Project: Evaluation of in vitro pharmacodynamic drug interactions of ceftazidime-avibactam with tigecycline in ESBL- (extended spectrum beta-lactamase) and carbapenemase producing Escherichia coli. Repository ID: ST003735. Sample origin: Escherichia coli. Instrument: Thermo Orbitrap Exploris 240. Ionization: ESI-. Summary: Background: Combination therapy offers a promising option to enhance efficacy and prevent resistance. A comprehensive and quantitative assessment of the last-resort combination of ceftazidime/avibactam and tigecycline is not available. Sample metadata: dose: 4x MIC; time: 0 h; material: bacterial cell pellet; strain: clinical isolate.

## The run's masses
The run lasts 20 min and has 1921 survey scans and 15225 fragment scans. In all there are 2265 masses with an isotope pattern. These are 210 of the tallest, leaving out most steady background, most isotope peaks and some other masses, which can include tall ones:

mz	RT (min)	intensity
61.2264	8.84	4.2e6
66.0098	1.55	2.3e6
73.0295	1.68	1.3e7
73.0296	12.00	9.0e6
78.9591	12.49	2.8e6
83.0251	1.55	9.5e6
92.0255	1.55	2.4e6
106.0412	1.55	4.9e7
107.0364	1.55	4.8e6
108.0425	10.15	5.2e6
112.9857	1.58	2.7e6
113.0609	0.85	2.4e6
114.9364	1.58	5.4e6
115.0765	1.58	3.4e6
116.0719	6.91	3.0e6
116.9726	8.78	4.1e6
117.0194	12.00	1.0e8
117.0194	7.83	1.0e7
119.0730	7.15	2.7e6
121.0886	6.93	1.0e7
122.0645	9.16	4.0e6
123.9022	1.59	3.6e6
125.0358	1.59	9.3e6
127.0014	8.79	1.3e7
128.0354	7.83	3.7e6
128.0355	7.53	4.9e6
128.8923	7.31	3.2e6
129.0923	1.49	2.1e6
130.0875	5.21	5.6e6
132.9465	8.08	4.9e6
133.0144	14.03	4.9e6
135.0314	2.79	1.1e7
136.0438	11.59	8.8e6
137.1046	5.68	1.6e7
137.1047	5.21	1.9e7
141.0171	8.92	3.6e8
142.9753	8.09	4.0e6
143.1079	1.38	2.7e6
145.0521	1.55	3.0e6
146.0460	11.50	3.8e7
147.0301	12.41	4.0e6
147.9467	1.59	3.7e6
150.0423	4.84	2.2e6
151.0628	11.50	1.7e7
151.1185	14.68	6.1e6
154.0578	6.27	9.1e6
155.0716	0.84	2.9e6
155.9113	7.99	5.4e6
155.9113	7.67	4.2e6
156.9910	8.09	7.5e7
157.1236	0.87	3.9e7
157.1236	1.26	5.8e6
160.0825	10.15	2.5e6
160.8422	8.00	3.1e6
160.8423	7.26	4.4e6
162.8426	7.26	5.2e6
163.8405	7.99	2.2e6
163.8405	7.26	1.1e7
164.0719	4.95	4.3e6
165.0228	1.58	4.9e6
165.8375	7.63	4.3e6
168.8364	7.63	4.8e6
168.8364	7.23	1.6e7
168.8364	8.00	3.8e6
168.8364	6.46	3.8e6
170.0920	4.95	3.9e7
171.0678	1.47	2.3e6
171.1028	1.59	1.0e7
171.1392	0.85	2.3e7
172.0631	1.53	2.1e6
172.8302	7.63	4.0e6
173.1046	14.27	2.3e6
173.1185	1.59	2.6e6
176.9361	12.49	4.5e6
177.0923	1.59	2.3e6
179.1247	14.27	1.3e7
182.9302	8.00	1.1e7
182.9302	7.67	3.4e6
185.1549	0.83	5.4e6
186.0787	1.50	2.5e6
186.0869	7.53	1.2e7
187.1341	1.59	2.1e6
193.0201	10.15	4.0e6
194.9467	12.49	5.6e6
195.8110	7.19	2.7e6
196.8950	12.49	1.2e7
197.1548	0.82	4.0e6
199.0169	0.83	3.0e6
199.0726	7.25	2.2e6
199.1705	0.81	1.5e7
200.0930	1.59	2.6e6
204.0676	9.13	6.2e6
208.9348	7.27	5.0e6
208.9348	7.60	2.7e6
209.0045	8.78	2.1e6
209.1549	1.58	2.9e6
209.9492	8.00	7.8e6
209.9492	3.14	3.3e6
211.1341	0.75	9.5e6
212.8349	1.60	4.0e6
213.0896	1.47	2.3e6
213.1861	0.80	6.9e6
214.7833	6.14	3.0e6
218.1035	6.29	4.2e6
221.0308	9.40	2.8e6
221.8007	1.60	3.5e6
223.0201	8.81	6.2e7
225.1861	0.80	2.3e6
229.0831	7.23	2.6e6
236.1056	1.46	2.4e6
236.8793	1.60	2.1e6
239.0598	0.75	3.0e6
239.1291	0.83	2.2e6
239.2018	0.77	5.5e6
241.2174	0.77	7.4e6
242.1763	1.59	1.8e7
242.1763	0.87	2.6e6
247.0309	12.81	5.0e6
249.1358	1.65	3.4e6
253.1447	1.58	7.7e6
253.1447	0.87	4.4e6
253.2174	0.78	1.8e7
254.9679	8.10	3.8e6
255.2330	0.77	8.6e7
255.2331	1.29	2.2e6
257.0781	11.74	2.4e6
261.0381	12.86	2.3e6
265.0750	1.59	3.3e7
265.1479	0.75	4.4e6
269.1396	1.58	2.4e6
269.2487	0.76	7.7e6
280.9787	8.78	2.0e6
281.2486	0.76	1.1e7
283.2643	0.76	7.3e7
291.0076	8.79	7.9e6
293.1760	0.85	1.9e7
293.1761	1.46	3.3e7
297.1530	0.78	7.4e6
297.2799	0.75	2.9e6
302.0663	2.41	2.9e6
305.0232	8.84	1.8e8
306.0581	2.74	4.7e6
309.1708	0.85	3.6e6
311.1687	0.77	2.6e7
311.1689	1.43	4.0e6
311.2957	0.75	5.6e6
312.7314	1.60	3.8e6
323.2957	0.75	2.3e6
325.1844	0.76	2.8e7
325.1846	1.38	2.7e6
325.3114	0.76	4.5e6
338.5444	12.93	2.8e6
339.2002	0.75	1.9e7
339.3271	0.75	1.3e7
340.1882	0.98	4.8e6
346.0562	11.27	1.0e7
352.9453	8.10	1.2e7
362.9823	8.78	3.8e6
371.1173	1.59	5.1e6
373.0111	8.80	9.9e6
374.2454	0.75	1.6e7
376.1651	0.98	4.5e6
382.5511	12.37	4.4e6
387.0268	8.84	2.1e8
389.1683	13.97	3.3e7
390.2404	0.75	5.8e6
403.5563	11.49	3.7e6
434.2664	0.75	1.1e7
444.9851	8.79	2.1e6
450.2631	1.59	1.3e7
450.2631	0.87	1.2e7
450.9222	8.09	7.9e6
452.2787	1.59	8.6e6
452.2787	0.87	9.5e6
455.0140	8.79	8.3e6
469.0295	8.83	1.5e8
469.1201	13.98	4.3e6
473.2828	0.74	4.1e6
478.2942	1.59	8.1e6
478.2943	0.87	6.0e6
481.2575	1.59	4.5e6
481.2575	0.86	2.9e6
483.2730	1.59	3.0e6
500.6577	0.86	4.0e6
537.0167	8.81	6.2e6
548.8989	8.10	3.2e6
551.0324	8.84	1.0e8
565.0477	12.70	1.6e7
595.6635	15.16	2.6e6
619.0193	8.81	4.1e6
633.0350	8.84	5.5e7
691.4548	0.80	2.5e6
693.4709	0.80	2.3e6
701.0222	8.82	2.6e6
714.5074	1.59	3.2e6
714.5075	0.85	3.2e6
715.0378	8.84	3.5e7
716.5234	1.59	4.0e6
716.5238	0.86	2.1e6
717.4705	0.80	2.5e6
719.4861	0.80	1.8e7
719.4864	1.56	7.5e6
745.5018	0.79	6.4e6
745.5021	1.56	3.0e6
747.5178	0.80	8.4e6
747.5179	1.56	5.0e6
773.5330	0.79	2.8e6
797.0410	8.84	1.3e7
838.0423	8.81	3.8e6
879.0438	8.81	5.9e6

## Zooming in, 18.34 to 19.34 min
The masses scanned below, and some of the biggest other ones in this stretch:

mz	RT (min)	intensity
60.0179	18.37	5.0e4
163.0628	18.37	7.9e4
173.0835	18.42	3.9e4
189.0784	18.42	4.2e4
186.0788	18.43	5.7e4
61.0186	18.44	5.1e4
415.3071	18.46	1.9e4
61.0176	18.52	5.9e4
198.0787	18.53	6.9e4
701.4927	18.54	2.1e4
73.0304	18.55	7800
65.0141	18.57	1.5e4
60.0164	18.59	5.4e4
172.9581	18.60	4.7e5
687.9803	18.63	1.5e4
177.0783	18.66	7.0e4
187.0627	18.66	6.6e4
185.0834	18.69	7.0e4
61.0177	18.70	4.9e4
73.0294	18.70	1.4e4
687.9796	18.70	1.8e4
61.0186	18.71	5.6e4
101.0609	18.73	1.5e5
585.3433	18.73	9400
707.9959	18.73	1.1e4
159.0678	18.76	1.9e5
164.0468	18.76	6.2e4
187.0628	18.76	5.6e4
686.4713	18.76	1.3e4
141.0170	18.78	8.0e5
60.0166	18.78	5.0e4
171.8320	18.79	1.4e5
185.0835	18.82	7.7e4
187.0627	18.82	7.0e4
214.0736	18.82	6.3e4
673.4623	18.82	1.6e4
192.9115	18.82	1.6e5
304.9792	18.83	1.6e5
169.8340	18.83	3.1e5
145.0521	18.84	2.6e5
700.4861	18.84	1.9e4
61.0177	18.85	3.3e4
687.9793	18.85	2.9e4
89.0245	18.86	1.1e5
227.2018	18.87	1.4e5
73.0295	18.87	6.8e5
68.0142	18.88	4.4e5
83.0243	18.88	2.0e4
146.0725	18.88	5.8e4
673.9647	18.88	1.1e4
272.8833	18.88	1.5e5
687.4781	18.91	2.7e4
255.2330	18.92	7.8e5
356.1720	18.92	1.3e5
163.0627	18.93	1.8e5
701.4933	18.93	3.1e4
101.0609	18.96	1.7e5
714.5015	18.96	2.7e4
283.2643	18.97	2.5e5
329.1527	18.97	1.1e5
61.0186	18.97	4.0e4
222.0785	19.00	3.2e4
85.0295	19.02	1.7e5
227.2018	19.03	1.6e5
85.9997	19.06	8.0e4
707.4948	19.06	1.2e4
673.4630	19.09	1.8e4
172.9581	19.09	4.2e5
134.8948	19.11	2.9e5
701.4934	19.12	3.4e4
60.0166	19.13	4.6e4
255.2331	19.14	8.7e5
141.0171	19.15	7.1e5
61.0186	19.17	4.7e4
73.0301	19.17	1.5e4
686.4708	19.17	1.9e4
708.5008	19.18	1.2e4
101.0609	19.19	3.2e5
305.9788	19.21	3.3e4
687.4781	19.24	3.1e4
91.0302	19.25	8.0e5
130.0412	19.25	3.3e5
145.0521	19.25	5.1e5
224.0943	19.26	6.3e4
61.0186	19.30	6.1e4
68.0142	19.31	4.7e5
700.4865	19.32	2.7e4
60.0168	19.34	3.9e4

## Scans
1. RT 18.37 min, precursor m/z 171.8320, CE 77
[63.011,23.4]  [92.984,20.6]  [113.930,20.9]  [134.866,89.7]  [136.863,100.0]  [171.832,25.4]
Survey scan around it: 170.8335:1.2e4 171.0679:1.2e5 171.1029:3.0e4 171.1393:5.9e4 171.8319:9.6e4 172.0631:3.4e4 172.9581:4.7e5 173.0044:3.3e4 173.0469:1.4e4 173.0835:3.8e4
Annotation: Likely inorganic or metal-containing ion. A better scan would help confirm this.

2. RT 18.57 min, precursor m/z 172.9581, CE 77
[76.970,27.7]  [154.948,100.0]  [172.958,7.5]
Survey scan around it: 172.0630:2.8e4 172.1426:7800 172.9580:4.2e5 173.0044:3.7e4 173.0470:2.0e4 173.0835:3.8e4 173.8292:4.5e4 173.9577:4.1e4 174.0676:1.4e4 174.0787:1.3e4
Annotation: Ion formula probably C2H5O5S2-. A better scan would help confirm this.
Peaks: 172.958 precursor | 154.948 C2H3O4S2- (loss of H2O) | 76.970 CHO2S- (loss of CH4O3S)

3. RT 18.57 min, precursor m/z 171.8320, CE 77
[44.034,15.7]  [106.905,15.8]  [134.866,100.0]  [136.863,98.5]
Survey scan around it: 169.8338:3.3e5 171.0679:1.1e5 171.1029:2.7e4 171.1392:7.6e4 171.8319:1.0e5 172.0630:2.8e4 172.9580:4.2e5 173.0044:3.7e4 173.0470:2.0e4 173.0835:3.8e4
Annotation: Likely inorganic or metal-containing ion.

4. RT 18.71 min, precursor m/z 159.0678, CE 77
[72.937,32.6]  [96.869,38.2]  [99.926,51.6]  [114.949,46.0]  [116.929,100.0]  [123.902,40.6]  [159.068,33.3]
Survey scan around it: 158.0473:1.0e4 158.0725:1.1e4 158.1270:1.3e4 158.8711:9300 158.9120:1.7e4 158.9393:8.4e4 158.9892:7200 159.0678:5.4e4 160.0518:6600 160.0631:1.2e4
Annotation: Likely inorganic or metal-containing ion. The spectrum may be mixed.

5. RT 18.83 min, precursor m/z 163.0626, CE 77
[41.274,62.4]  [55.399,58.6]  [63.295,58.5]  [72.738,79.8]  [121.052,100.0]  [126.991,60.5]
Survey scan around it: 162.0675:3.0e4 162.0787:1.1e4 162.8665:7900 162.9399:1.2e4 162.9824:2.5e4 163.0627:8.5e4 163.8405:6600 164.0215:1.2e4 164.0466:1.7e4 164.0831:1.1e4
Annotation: The ion is C7H7N4O-. A better scan would help confirm this. Much of the strong signal is not assigned to this ion.

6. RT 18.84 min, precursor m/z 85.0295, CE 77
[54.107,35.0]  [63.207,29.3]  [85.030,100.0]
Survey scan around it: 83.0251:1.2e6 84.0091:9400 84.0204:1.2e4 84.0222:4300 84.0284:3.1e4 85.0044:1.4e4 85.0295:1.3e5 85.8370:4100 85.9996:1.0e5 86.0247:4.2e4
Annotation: Ion formula probably C4H5O2-. A better scan would help confirm this.

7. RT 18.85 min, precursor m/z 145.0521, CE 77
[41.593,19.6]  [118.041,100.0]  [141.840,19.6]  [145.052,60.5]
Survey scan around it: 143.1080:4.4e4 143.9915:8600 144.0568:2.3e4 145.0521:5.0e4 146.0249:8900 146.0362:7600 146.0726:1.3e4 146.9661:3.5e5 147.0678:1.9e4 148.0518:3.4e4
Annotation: C7H5N4-; most likely C7H6N4 as [M-H]-. No structure assigned. A better scan would help confirm this.
Structure candidates for C7H6N4 [M-H]-, most likely first: 3-(1H-imidazol-2-yl)pyrrol-2-imine, N=C1N=CC=C1c1ncc[nH]1 33% | 2-(1H-pyrazol-5-yl)pyrazine, c1cnc(-c2ccn[nH]2)cn1 8% | 2-(1H-pyrazol-4-yl)pyrazine, c1cnc(-c2cn[nH]c2)cn1 6% | none of these 53%
Peaks: 145.052 precursor | 118.041 C6H4N3- (loss of HCN)

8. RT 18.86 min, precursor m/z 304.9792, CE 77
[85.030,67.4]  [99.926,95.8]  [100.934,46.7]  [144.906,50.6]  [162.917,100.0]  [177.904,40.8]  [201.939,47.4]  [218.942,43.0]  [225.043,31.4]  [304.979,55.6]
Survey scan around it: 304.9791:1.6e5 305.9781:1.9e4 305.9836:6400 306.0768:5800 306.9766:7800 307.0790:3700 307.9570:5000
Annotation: Likely inorganic or metal-containing ion.

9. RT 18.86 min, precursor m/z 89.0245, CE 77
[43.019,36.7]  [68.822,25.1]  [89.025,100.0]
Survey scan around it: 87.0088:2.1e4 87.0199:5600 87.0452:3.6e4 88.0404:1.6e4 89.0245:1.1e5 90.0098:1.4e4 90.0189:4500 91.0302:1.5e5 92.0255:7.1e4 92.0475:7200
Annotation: The ion is C3H5O3-. A better scan would help confirm this.
Peaks: 89.025 precursor | 43.019 C2H3O- (loss of CH2O2)

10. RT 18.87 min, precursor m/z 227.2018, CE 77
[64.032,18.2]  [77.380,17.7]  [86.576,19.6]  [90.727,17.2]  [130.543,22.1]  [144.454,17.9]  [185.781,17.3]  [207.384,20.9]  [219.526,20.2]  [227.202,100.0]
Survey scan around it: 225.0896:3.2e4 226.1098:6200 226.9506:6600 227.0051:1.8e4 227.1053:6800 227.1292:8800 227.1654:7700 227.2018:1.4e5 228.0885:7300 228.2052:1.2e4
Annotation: The ion is C14H27O2-. A better scan would help confirm this. Much of the strong signal is not assigned to this ion.

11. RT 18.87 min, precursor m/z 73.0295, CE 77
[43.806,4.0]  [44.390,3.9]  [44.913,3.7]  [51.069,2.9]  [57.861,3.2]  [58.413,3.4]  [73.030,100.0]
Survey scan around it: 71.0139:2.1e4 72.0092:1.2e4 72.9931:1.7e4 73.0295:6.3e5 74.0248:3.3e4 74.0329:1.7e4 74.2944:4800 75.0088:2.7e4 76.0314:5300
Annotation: Ion formula probably C3H5O2-. A better scan would help confirm this.

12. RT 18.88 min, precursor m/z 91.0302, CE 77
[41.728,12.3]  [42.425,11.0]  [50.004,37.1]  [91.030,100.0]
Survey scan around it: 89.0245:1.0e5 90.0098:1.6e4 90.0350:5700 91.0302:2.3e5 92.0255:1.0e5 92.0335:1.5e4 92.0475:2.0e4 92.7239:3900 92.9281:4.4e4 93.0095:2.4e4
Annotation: C5H3N2-; most likely C5H4N2 as [M-H]-. No structure assigned. A better scan would help confirm this.
Structure candidates for C5H4N2 [M-H]-, most likely first: Pyrrole-2-carbonitrile, N#Cc1ccc[nH]1 28% | 1H-pyrrole-3-carbonitrile, N#Cc1cc[nH]c1 5% | none of these 67%
Peaks: 91.030 precursor | 50.004 C3N- (loss of C2H3N)

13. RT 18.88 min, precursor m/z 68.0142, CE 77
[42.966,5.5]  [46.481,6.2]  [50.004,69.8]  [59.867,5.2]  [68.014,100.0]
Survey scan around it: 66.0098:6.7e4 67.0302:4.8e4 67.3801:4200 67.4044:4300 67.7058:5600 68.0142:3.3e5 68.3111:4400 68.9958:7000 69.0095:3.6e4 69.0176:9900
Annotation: C3H2NO-; most likely C3H3NO as [M-H]-. No structure assigned. A better scan would help confirm this.
Peaks: 68.014 precursor | 50.004 C3N- (loss of H2O)

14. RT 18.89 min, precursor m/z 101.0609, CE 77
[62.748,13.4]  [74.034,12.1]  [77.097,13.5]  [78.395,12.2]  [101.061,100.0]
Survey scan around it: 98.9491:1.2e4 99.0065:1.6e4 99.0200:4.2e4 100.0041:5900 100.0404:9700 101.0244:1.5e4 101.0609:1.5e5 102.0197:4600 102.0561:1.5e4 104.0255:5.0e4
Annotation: The ion is C5H9O2-. A better scan would help confirm this.

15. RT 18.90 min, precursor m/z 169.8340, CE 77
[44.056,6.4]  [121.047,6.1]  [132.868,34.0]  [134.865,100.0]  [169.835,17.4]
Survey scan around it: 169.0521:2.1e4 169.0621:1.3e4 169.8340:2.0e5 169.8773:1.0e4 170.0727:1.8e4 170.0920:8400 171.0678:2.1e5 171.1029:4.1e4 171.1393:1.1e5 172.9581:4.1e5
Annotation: Likely inorganic or metal-containing ion.

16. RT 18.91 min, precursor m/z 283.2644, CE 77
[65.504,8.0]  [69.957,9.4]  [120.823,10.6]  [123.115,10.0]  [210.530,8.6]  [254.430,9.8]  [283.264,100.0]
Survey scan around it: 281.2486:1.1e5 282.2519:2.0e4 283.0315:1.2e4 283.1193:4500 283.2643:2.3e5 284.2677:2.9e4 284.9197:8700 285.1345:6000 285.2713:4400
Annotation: The ion is C18H35O2-. A better scan would help confirm this.

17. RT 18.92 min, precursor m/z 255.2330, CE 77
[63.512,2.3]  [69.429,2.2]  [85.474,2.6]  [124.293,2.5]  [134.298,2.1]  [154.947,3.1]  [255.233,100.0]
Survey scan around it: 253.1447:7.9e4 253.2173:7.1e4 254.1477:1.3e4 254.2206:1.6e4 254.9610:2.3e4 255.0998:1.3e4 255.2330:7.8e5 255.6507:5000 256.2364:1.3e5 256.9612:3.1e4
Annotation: The ion is C16H31O2-. A better scan would help confirm this.

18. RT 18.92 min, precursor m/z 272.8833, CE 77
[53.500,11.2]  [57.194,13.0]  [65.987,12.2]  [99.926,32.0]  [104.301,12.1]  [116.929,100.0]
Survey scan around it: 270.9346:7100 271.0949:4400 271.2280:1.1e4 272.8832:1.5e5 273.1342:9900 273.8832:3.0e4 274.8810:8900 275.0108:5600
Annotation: Likely inorganic or metal-containing ion. A better scan would help confirm this.

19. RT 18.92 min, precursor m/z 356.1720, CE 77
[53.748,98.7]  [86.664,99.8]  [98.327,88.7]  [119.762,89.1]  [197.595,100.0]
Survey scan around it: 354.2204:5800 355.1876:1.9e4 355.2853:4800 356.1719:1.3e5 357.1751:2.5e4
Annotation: Ion formula probably C17H26NO7-. A better scan would help confirm this. Much of the strong signal is not assigned to this ion.

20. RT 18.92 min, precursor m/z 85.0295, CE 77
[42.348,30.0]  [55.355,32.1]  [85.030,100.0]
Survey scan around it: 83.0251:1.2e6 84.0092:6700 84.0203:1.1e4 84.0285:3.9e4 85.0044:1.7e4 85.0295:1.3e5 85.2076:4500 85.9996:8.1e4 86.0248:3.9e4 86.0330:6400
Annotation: The ion is C4H5O2-. A better scan would help confirm this.

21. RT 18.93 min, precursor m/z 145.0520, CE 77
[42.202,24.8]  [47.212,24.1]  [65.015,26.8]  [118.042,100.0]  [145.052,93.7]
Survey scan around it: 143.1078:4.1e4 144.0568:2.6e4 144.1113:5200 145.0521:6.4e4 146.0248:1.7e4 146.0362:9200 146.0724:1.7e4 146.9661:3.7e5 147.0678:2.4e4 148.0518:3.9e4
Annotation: C7H5N4-; most likely C7H6N4 as [M-H]-. No structure assigned.
Peaks: 145.052 precursor | 118.042 C6H4N3- (loss of HCN) | 65.015 C3HN2- (loss of C4H4N2)

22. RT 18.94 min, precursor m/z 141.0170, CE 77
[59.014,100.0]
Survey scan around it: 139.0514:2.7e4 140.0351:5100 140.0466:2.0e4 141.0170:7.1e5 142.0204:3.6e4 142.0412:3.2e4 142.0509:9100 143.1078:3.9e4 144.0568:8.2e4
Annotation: The ion is C4H6NaO4-. Another ion of the same compound would help confirm this.
Peaks: 59.014 C2H3O2- (loss of C2H3NaO2)

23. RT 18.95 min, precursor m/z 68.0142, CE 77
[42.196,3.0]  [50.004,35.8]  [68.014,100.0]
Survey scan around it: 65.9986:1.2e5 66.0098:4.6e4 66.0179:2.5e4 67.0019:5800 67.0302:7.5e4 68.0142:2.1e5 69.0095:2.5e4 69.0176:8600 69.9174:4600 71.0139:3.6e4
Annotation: C3H2NO-; most likely C3H3NO as [M-H]-. No structure assigned. A better scan would help confirm this.
Peaks: 68.014 precursor | 50.004 C3N- (loss of H2O)

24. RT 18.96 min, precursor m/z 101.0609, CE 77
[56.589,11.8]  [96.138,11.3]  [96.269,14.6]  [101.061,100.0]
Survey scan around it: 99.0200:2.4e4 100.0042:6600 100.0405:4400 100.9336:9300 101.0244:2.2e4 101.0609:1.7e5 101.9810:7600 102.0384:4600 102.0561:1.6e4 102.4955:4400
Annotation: Ion formula probably C5H9O2-. A better scan would help confirm this.

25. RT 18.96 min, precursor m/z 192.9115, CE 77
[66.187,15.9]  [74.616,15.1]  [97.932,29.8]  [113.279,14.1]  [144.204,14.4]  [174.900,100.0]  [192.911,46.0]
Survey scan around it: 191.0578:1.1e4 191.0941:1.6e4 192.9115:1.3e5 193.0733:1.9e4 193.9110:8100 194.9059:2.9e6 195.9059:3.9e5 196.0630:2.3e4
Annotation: Likely inorganic or metal-containing ion. A better scan would help confirm this.

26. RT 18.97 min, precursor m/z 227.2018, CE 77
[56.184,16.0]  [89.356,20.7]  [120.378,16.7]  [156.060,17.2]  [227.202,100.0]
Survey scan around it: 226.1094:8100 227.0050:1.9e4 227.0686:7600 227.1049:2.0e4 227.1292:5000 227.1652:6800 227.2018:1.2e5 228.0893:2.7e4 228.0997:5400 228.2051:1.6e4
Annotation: The ion is C14H27O2-. A better scan would help confirm this.

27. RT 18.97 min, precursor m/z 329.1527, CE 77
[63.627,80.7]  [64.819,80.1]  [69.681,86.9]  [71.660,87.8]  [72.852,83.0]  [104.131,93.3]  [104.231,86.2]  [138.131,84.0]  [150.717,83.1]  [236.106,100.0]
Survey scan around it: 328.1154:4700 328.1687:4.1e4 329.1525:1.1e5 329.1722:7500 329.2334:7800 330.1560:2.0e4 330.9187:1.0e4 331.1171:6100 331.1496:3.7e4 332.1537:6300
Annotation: Ion formula probably C17H26ClO4-. A better scan would help confirm this. Much of the strong signal is not assigned to this ion.

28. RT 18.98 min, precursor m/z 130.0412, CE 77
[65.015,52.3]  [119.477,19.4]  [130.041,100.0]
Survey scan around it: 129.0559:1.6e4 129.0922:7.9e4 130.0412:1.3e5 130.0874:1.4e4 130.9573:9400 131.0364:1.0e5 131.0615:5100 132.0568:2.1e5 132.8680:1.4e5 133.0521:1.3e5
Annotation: C7H4N3-; most likely C7H5N3 as [M-H]-. No structure assigned. A better scan would help confirm this.
Structure candidates for C7H5N3 [M-H]-, most likely first: 1,4,10-triazabicyclo[5.3.0]deca-2,4,5,7,9-pentaene, C1=Cc2ccnn2C=CN=1 8% | 1,4,9-triazabicyclo[5.3.0]deca-2,3,5,7,9-pentaene, C1=Cn2cncc2C=CN=1 3% | none of these 89%
Peaks: 130.041 precursor | 65.015 C3HN2- (loss of C4H3N)

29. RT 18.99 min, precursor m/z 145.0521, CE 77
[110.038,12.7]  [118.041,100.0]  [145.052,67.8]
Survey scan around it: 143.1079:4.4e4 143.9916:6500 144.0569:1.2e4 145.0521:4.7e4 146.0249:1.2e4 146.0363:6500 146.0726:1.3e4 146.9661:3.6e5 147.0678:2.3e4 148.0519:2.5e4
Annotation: C7H5N4-; most likely C7H6N4 as [M-H]-. No structure assigned. A better scan would help confirm this.
Peaks: 145.052 precursor | 118.041 C6H4N3- (loss of HCN)

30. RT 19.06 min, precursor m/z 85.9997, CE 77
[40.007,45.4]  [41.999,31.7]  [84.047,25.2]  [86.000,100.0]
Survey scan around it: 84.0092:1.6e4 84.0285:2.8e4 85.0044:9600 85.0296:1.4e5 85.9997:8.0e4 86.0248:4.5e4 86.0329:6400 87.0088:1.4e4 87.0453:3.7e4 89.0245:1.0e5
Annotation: Ion formula probably CN3O2-.

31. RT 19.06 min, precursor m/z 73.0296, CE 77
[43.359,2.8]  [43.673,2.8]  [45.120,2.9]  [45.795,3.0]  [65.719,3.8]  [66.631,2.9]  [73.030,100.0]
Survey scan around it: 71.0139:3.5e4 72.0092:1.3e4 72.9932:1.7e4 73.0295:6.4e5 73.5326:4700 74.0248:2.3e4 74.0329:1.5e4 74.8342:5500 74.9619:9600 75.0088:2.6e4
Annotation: Ion formula probably C3H5O2-. A better scan would help confirm this.

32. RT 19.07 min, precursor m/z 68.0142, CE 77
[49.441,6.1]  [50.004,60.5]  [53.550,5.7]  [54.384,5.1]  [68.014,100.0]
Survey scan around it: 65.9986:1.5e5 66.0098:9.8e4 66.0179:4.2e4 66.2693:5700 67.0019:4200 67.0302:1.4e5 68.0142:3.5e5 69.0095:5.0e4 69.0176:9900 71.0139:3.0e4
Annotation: C3H2NO-; most likely C3H3NO as [M-H]-. No structure assigned. A better scan would help confirm this.
Peaks: 68.014 precursor | 50.004 C3N- (loss of H2O)

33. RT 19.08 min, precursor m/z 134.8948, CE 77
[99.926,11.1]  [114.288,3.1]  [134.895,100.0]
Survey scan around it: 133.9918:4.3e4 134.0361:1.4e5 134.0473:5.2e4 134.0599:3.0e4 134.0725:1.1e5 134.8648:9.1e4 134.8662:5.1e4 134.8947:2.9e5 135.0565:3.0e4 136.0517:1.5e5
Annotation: Likely inorganic or metal-containing ion. A better scan would help confirm this.

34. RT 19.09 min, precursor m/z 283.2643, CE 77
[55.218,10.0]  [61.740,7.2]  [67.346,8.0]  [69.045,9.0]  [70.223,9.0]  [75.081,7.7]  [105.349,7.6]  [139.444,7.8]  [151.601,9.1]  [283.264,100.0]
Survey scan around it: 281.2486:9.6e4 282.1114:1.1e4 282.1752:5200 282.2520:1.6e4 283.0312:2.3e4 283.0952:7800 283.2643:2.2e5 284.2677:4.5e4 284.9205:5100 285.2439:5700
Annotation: The ion is C18H35O2-. A better scan would help confirm this.

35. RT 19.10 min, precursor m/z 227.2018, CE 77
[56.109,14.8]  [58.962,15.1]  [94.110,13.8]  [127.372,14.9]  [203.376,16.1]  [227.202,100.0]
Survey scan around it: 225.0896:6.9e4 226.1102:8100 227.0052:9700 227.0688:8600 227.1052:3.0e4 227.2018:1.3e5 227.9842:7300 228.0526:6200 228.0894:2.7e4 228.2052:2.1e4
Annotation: The ion is C14H27O2-. A better scan would help confirm this.

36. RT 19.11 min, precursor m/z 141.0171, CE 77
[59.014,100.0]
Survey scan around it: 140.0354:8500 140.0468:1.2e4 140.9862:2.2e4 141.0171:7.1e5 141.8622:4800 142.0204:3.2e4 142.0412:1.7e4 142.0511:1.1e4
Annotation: Ion formula probably C4H6NaO4-. Another ion of the same compound would help confirm this.
Peaks: 59.014 C2H3O2- (loss of C2H3NaO2)

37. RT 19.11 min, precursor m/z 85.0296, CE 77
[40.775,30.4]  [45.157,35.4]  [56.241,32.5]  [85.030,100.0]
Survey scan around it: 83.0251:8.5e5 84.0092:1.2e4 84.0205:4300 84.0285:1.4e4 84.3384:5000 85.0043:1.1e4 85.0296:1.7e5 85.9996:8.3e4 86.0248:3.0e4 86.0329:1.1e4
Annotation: Ion formula probably C4H5O2-. A better scan would help confirm this.

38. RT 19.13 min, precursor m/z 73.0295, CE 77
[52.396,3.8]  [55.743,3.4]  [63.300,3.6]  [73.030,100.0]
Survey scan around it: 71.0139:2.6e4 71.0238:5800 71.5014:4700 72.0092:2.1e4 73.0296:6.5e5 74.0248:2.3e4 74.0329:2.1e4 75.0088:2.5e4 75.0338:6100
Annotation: Ion formula probably C3H5O2-. A better scan would help confirm this.

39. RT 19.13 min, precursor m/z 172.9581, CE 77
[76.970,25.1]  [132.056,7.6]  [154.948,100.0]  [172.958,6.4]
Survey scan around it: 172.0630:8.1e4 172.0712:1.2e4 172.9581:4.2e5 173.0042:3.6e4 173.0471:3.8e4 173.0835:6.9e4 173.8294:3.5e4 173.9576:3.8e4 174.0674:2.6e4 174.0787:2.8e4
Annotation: Ion formula probably C2H5O5S2-. A better scan would help confirm this.
Peaks: 172.958 precursor | 154.948 C2H3O4S2- (loss of H2O) | 76.970 CHO2S- (loss of CH4O3S)

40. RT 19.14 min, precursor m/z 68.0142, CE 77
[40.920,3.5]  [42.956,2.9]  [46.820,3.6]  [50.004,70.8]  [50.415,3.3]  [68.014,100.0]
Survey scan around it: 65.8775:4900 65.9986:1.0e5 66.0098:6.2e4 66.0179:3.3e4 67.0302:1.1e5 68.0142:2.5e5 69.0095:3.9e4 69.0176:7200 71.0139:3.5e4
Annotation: C3H2NO-; most likely C3H3NO as [M-H]-. No structure assigned.
Peaks: 68.014 precursor | 50.004 C3N- (loss of H2O)

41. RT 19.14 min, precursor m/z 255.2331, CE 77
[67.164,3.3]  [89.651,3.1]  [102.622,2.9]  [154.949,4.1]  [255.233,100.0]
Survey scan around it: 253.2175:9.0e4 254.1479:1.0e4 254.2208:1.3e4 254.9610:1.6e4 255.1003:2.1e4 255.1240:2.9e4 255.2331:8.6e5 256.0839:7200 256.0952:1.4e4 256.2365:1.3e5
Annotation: The ion is C16H31O2-. A better scan would help confirm this.

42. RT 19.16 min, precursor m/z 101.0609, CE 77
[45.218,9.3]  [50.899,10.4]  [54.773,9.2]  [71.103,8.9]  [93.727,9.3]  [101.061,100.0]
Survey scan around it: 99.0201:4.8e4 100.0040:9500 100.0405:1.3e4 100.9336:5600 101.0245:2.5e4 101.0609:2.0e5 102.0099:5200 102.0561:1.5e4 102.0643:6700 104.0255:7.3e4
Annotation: The ion is C5H9O2-. A better scan would help confirm this.

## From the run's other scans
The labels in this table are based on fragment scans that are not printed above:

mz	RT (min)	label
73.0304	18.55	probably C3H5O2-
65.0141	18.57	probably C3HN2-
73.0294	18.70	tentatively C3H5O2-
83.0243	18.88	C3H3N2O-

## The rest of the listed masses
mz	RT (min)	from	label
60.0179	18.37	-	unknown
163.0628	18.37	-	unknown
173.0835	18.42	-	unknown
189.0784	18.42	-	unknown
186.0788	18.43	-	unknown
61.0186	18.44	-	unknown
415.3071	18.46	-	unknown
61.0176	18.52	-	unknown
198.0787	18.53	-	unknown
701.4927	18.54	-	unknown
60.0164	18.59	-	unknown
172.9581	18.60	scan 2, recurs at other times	tentatively C2H5O5S2- (perhaps background, or a peak's tail)
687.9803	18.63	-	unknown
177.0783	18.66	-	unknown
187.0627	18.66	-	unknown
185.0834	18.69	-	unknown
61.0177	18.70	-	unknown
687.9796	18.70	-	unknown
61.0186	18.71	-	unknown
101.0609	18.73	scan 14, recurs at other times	probably C5H9O2- (perhaps background, or a peak's tail)
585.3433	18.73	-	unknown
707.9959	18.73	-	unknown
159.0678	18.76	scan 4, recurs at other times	probably an inorganic or metal-containing ion (perhaps background, or a peak's tail)
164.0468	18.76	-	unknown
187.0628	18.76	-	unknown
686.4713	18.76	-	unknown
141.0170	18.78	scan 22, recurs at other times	probably C4H6NaO4- (perhaps background, or a peak's tail)
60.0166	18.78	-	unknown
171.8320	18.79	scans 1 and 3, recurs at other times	probably an inorganic or metal-containing ion (perhaps background, or a peak's tail)
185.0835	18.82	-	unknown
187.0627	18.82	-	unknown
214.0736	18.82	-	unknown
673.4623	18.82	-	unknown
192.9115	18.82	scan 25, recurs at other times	probably an inorganic or metal-containing ion (perhaps background, or a peak's tail)
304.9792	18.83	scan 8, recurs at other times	probably an inorganic or metal-containing ion (perhaps background, or a peak's tail)
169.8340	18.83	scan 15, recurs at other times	probably an inorganic or metal-containing ion (perhaps background, or a peak's tail)
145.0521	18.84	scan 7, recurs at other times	probably C7H6N4 [M-H]- (perhaps background, or a peak's tail)
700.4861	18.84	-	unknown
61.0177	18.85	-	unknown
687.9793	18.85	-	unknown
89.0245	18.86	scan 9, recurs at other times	probably C3H5O3- (perhaps background, or a peak's tail)
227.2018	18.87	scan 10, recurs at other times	probably C14H27O2- (the spectrum may be mixed) (perhaps background, or a peak's tail)
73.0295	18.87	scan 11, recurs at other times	tentatively C3H5O2- (perhaps background, or a peak's tail)
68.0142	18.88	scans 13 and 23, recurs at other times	probably C3H3NO [M-H]- (perhaps background, or a peak's tail)
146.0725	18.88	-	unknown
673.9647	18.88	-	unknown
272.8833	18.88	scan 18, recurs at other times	probably an inorganic or metal-containing ion (perhaps background, or a peak's tail)
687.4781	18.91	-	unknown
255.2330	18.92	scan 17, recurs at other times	probably C16H31O2- (perhaps background, or a peak's tail)
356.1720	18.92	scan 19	tentatively C17H26NO7- (the spectrum may be mixed)
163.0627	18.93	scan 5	probably C7H7N4O- (the spectrum may be mixed)
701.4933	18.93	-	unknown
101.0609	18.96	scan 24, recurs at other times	tentatively C5H9O2- (perhaps background, or a peak's tail)
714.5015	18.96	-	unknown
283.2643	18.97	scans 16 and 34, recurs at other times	probably C18H35O2- (perhaps background, or a peak's tail)
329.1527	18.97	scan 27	tentatively C17H26ClO4- (the spectrum may be mixed)
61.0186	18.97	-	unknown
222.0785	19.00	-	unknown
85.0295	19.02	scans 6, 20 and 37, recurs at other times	tentatively C4H5O2- (perhaps background, or a peak's tail)
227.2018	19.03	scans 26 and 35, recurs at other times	probably C14H27O2- (perhaps background, or a peak's tail)
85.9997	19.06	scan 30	tentatively CN3O2-
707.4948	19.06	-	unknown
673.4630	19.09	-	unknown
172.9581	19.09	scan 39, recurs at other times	tentatively C2H5O5S2- (perhaps background, or a peak's tail)
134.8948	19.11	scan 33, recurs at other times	probably an inorganic or metal-containing ion (perhaps background, or a peak's tail)
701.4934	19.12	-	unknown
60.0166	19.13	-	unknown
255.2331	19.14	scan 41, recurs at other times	probably C16H31O2- (perhaps background, or a peak's tail)
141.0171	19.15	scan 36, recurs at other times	tentatively C4H6NaO4- (perhaps background, or a peak's tail)
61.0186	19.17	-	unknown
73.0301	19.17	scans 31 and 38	tentatively C3H5O2-
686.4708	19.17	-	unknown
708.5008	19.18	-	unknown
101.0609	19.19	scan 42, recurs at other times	probably C5H9O2- (perhaps background, or a peak's tail)
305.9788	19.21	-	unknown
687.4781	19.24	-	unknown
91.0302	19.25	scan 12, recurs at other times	probably C5H4N2 [M-H]- (perhaps background, or a peak's tail)
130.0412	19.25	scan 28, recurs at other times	probably C7H5N3 [M-H]- (perhaps background, or a peak's tail)
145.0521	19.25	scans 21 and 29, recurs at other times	probably C7H6N4 [M-H]- (perhaps background, or a peak's tail)
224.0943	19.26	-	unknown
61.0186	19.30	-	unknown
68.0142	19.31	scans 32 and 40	probably C3H3NO [M-H]-
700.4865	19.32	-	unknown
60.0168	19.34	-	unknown